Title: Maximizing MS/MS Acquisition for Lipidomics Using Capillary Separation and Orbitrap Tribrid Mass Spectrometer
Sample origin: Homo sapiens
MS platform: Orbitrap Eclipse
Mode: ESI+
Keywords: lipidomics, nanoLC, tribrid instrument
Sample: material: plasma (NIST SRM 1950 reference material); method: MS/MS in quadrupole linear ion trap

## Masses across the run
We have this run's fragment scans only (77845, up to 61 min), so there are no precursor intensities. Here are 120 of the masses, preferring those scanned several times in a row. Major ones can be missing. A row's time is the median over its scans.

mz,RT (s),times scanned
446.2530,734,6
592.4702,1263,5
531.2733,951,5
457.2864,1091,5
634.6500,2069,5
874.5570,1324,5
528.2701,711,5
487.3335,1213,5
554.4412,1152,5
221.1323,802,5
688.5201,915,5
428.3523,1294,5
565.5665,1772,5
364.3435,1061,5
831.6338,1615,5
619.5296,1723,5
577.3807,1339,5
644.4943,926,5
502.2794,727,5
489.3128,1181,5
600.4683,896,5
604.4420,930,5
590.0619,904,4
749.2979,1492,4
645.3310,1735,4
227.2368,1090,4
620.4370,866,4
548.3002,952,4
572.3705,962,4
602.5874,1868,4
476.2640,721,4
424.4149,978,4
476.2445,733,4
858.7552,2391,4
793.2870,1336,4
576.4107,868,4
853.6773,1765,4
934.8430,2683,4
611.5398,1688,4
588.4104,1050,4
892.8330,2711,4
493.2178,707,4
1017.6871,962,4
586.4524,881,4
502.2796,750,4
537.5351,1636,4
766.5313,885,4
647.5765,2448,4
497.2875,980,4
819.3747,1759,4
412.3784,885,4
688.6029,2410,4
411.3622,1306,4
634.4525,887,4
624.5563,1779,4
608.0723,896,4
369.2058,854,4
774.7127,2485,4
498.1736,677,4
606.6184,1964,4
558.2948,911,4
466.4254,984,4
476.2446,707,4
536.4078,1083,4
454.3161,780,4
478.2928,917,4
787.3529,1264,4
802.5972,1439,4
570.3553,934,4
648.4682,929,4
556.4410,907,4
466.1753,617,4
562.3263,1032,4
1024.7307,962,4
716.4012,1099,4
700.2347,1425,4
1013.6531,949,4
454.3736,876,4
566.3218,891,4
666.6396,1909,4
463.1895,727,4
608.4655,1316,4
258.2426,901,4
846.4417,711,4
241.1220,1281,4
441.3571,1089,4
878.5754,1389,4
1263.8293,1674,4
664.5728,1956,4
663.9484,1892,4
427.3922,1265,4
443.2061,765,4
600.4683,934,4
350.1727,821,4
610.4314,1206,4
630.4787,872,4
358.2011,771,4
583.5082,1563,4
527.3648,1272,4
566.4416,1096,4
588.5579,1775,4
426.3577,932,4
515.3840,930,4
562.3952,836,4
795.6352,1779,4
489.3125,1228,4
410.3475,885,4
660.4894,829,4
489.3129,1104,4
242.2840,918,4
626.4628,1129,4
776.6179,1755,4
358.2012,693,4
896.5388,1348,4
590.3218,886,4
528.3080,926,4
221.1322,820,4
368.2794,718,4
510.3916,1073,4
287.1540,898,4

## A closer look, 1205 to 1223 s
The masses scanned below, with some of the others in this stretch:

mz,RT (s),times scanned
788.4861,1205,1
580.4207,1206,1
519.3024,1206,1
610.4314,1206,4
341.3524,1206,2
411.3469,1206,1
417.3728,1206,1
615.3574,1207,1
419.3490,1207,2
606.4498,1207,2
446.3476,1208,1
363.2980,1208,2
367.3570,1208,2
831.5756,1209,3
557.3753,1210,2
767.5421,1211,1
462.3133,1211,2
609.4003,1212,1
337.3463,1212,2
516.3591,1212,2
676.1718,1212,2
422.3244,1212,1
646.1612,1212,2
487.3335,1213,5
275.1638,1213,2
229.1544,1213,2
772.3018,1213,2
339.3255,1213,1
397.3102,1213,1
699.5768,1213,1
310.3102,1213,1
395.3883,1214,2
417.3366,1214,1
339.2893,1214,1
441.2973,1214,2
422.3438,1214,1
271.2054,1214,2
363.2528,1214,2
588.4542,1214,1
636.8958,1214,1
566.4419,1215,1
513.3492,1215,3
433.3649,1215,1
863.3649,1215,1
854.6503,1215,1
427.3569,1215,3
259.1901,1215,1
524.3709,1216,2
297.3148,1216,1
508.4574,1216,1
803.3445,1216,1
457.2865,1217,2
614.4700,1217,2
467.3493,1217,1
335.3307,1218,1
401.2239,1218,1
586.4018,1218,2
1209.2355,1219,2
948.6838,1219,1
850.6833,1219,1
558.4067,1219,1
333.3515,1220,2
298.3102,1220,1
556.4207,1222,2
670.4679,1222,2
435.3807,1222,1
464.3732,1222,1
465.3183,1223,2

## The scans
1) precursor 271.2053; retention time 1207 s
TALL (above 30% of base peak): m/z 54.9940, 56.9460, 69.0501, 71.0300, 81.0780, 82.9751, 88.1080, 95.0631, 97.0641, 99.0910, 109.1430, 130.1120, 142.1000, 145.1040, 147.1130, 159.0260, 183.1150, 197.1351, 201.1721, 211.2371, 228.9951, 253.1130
Formula: undetermined. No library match.

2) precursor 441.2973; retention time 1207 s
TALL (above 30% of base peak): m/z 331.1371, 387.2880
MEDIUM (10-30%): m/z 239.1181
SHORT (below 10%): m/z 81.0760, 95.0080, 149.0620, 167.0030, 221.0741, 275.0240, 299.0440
C26H42NaO4+; most likely C26H42O4 as [M+Na]+. No structure assigned. This ion alone may not settle the call. Confidence 0.83.
Fragment ions: 387.2880 C25H39O3+ (loss of CH3NaO)

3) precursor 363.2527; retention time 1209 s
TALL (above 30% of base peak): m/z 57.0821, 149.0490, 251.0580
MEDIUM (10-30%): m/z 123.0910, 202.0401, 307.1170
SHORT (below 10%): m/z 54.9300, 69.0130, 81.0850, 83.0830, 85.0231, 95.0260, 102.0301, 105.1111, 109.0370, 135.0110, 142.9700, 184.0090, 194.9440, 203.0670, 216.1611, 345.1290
Ion formula probably C22H35O4+. This scan alone may not settle the call.

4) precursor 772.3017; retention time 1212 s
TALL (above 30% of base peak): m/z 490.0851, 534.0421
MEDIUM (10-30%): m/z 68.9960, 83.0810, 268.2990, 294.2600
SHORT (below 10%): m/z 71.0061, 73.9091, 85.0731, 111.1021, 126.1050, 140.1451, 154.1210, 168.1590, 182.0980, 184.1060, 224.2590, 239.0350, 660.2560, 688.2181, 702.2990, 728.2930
Ion formula probably C35H50NO18+. This scan alone may not settle the call.

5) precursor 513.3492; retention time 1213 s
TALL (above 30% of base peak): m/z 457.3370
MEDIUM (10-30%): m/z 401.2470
Ion formula probably C32H50O3P+. This scan alone may not settle the call. Some main peaks are unassigned, so the spectrum may be mixed.

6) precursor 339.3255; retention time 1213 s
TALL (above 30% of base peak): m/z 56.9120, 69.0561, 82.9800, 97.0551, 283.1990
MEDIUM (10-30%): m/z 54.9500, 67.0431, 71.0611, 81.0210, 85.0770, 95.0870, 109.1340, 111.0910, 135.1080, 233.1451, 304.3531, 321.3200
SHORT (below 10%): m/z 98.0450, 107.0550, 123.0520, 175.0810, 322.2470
Formula: undetermined. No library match.

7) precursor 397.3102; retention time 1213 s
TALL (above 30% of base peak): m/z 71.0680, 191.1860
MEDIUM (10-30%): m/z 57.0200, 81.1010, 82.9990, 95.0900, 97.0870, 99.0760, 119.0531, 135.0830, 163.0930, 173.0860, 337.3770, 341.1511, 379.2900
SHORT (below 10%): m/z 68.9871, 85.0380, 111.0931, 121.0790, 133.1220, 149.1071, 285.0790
Formula: undetermined. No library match.

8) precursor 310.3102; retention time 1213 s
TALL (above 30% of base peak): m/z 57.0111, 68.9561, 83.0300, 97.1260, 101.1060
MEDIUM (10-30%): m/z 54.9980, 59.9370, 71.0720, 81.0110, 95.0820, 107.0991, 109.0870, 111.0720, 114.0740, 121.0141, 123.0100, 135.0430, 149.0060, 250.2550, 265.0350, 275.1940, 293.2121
Ion formula probably C20H40NO+. This spectrum alone may not be enough to confirm it. Some main peaks are unassigned, so the spectrum may be mixed.

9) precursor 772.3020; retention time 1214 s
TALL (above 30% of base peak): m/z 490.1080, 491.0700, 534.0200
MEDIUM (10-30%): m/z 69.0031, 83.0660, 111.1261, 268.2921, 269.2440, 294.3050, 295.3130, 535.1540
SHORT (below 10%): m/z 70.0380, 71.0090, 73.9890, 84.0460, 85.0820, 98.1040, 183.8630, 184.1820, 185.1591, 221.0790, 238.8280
Ion formula probably C35H50NO18+. This scan alone may not settle the call.

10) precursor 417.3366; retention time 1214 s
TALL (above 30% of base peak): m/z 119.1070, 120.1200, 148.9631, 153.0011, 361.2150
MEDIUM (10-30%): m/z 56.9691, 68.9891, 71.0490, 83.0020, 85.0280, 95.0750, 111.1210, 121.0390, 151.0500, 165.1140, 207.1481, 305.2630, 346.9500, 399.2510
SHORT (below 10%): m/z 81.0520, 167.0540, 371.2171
Ion formula probably C27H45O3+. Some main peaks are unassigned, so the spectrum may be mixed.

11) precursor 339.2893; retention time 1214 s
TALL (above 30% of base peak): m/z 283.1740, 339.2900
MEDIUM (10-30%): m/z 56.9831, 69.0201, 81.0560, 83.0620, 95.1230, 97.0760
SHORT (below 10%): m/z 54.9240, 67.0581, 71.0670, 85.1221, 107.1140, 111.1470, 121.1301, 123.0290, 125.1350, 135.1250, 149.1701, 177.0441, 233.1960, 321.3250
Formula: undetermined. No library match.

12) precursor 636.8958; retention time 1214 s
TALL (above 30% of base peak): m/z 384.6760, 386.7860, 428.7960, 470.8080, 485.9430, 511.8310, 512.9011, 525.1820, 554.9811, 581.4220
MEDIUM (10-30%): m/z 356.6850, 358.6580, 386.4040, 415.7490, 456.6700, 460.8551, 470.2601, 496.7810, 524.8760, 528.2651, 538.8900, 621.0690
Reads as inorganic or metal-containing ion. Confidence 0.65.

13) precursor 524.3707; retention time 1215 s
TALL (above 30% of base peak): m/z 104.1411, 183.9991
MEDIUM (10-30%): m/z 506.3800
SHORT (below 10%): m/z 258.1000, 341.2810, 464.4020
Ion formula probably C26H55NO7P+. Confidence 0.63. Likely class: Glycerophospholipids.
Fragment ions: 183.9991 C3H7NO6P+

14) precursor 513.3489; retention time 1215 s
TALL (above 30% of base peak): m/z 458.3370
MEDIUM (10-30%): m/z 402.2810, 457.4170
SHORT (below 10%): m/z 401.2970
Ion formula probably C32H50O3P+. This scan alone may not settle the call. Some main peaks are unassigned, so the spectrum may be mixed.

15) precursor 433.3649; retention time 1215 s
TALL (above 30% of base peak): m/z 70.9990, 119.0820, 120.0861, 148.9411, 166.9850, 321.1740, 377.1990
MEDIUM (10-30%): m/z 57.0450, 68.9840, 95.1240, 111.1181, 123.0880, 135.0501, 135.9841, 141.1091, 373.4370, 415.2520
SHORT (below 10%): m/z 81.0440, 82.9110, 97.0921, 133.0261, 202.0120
Formula: undetermined. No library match.

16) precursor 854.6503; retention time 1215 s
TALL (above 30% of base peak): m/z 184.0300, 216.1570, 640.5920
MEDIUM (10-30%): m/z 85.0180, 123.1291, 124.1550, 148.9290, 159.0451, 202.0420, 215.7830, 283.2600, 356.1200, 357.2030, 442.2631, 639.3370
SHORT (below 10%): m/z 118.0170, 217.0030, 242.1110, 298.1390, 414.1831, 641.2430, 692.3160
Ion formula probably C52H88NO8+. This ion alone may not settle the call.

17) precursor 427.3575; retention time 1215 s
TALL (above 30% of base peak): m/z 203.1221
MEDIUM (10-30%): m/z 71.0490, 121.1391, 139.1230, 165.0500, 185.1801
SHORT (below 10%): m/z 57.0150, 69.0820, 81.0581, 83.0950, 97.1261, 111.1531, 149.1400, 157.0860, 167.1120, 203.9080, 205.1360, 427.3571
Formula: undetermined. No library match.

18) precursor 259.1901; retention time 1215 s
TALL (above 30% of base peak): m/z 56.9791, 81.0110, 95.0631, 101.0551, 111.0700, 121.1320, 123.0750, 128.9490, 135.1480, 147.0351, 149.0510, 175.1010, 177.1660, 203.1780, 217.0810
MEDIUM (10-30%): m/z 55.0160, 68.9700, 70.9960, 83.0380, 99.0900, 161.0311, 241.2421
Formula: undetermined. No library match.

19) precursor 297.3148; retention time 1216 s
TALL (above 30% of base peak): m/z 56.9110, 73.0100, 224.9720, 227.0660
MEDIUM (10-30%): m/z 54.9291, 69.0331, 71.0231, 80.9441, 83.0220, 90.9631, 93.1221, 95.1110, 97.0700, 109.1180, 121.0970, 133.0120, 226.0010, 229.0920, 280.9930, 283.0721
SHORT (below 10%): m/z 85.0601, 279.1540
Formula: undetermined. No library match.

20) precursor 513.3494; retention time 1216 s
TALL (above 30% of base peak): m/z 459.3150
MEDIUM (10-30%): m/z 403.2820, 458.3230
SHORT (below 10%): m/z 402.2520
Ion formula probably C32H50O3P+. This scan alone may not settle the call. Confidence 0.70.
Candidates for C32H49O3P [M+H]+, with the chance of each: 0.08 CC(C)COp1oc2c(C(C)(C)C)cc(C(C)(C)C)cc2c2cc(C(C)(C)C)cc(C(C)(C)C)c2o1; 0.05 CCCCOp1oc2c(C(C)(C)C)cc(C(C)(C)C)cc2c2cc(C(C)(C)C)cc(C(C)(C)C)c2o1 (in silico); 0.87 other

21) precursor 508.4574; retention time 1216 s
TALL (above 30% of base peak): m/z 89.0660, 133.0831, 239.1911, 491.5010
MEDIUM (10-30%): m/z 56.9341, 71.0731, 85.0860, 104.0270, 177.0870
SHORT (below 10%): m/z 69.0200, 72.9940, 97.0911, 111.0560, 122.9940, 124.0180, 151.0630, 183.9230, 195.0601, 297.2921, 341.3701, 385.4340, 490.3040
Composition C28H62NO6+; not identified further. This scan alone may not settle the call. Some main peaks are unassigned, so the spectrum may be mixed.

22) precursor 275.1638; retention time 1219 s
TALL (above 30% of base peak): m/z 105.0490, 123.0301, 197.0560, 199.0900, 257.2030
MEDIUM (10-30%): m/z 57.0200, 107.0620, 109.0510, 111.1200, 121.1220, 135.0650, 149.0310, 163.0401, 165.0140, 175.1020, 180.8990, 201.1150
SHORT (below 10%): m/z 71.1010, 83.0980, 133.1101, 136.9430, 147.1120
Formula: undetermined. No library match.

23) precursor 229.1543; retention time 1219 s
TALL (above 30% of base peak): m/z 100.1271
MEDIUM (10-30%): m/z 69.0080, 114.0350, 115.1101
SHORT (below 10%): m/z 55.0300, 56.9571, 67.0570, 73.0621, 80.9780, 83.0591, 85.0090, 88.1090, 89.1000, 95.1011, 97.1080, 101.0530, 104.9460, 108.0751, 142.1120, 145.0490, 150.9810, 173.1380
Ion formula probably C11H21N2O3+. This scan alone may not settle the call.

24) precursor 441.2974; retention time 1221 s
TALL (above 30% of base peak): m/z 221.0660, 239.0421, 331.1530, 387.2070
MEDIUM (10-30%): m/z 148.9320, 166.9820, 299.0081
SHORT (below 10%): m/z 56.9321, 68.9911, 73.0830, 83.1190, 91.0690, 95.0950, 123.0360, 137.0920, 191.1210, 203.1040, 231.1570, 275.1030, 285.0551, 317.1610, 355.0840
Composition C26H42NaO4+; not identified further. This ion alone may not settle the call. Some main peaks are unassigned, so the spectrum may be mixed.

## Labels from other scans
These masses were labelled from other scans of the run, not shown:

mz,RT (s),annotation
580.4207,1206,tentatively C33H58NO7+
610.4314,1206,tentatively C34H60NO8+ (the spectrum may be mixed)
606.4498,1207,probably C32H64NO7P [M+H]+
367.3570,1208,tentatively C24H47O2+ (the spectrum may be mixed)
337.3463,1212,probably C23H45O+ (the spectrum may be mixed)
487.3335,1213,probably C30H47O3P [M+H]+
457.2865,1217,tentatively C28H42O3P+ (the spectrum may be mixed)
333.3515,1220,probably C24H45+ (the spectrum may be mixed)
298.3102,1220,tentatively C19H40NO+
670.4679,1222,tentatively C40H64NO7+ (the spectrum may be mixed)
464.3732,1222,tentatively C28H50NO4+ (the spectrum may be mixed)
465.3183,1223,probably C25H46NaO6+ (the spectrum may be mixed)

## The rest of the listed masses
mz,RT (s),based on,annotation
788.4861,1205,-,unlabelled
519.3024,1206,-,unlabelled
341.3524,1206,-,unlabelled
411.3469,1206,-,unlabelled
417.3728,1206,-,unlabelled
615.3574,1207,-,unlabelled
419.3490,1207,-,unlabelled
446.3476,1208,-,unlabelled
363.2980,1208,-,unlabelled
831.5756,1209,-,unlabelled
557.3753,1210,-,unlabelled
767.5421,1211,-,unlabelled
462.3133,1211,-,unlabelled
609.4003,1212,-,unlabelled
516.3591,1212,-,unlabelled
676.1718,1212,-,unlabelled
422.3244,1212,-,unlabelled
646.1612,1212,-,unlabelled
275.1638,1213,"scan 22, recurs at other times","unlabelled (perhaps background, or a peak's tail)"
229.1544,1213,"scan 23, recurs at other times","tentatively C11H21N2O3+ (perhaps background, or a peak's tail)"
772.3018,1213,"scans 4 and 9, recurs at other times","tentatively C35H50NO18+ (perhaps background, or a peak's tail)"
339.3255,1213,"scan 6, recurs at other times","unlabelled (perhaps background, or a peak's tail)"
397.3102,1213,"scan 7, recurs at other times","unlabelled (perhaps background, or a peak's tail)"
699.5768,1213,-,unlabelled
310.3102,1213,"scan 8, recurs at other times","tentatively C20H40NO+ (the spectrum may be mixed) (perhaps background, or a peak's tail)"
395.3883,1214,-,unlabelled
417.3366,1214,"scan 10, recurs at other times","tentatively C27H45O3+ (the spectrum may be mixed) (perhaps background, or a peak's tail)"
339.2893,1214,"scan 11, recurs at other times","unlabelled (perhaps background, or a peak's tail)"
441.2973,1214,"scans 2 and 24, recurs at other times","probably C26H42O4 [M+Na]+ (perhaps background, or a peak's tail)"
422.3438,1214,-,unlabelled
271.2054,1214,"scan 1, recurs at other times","unlabelled (perhaps background, or a peak's tail)"
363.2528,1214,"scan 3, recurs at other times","tentatively C22H35O4+ (perhaps background, or a peak's tail)"
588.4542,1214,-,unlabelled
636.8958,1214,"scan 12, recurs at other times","probably an inorganic or metal-containing ion (perhaps background, or a peak's tail)"
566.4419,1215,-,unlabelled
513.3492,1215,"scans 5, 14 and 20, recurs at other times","tentatively C32H50O3P+ (the spectrum may be mixed) (perhaps background, or a peak's tail)"
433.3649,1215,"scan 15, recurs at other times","unlabelled (perhaps background, or a peak's tail)"
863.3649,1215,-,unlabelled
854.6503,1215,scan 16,tentatively C52H88NO8+
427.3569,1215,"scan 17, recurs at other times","unlabelled (perhaps background, or a peak's tail)"
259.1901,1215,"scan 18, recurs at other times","unlabelled (perhaps background, or a peak's tail)"
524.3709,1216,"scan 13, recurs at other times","tentatively C26H55NO7P+ (perhaps background, or a peak's tail)"
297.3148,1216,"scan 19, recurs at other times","unlabelled (perhaps background, or a peak's tail)"
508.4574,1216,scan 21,probably C28H62NO6+ (the spectrum may be mixed)
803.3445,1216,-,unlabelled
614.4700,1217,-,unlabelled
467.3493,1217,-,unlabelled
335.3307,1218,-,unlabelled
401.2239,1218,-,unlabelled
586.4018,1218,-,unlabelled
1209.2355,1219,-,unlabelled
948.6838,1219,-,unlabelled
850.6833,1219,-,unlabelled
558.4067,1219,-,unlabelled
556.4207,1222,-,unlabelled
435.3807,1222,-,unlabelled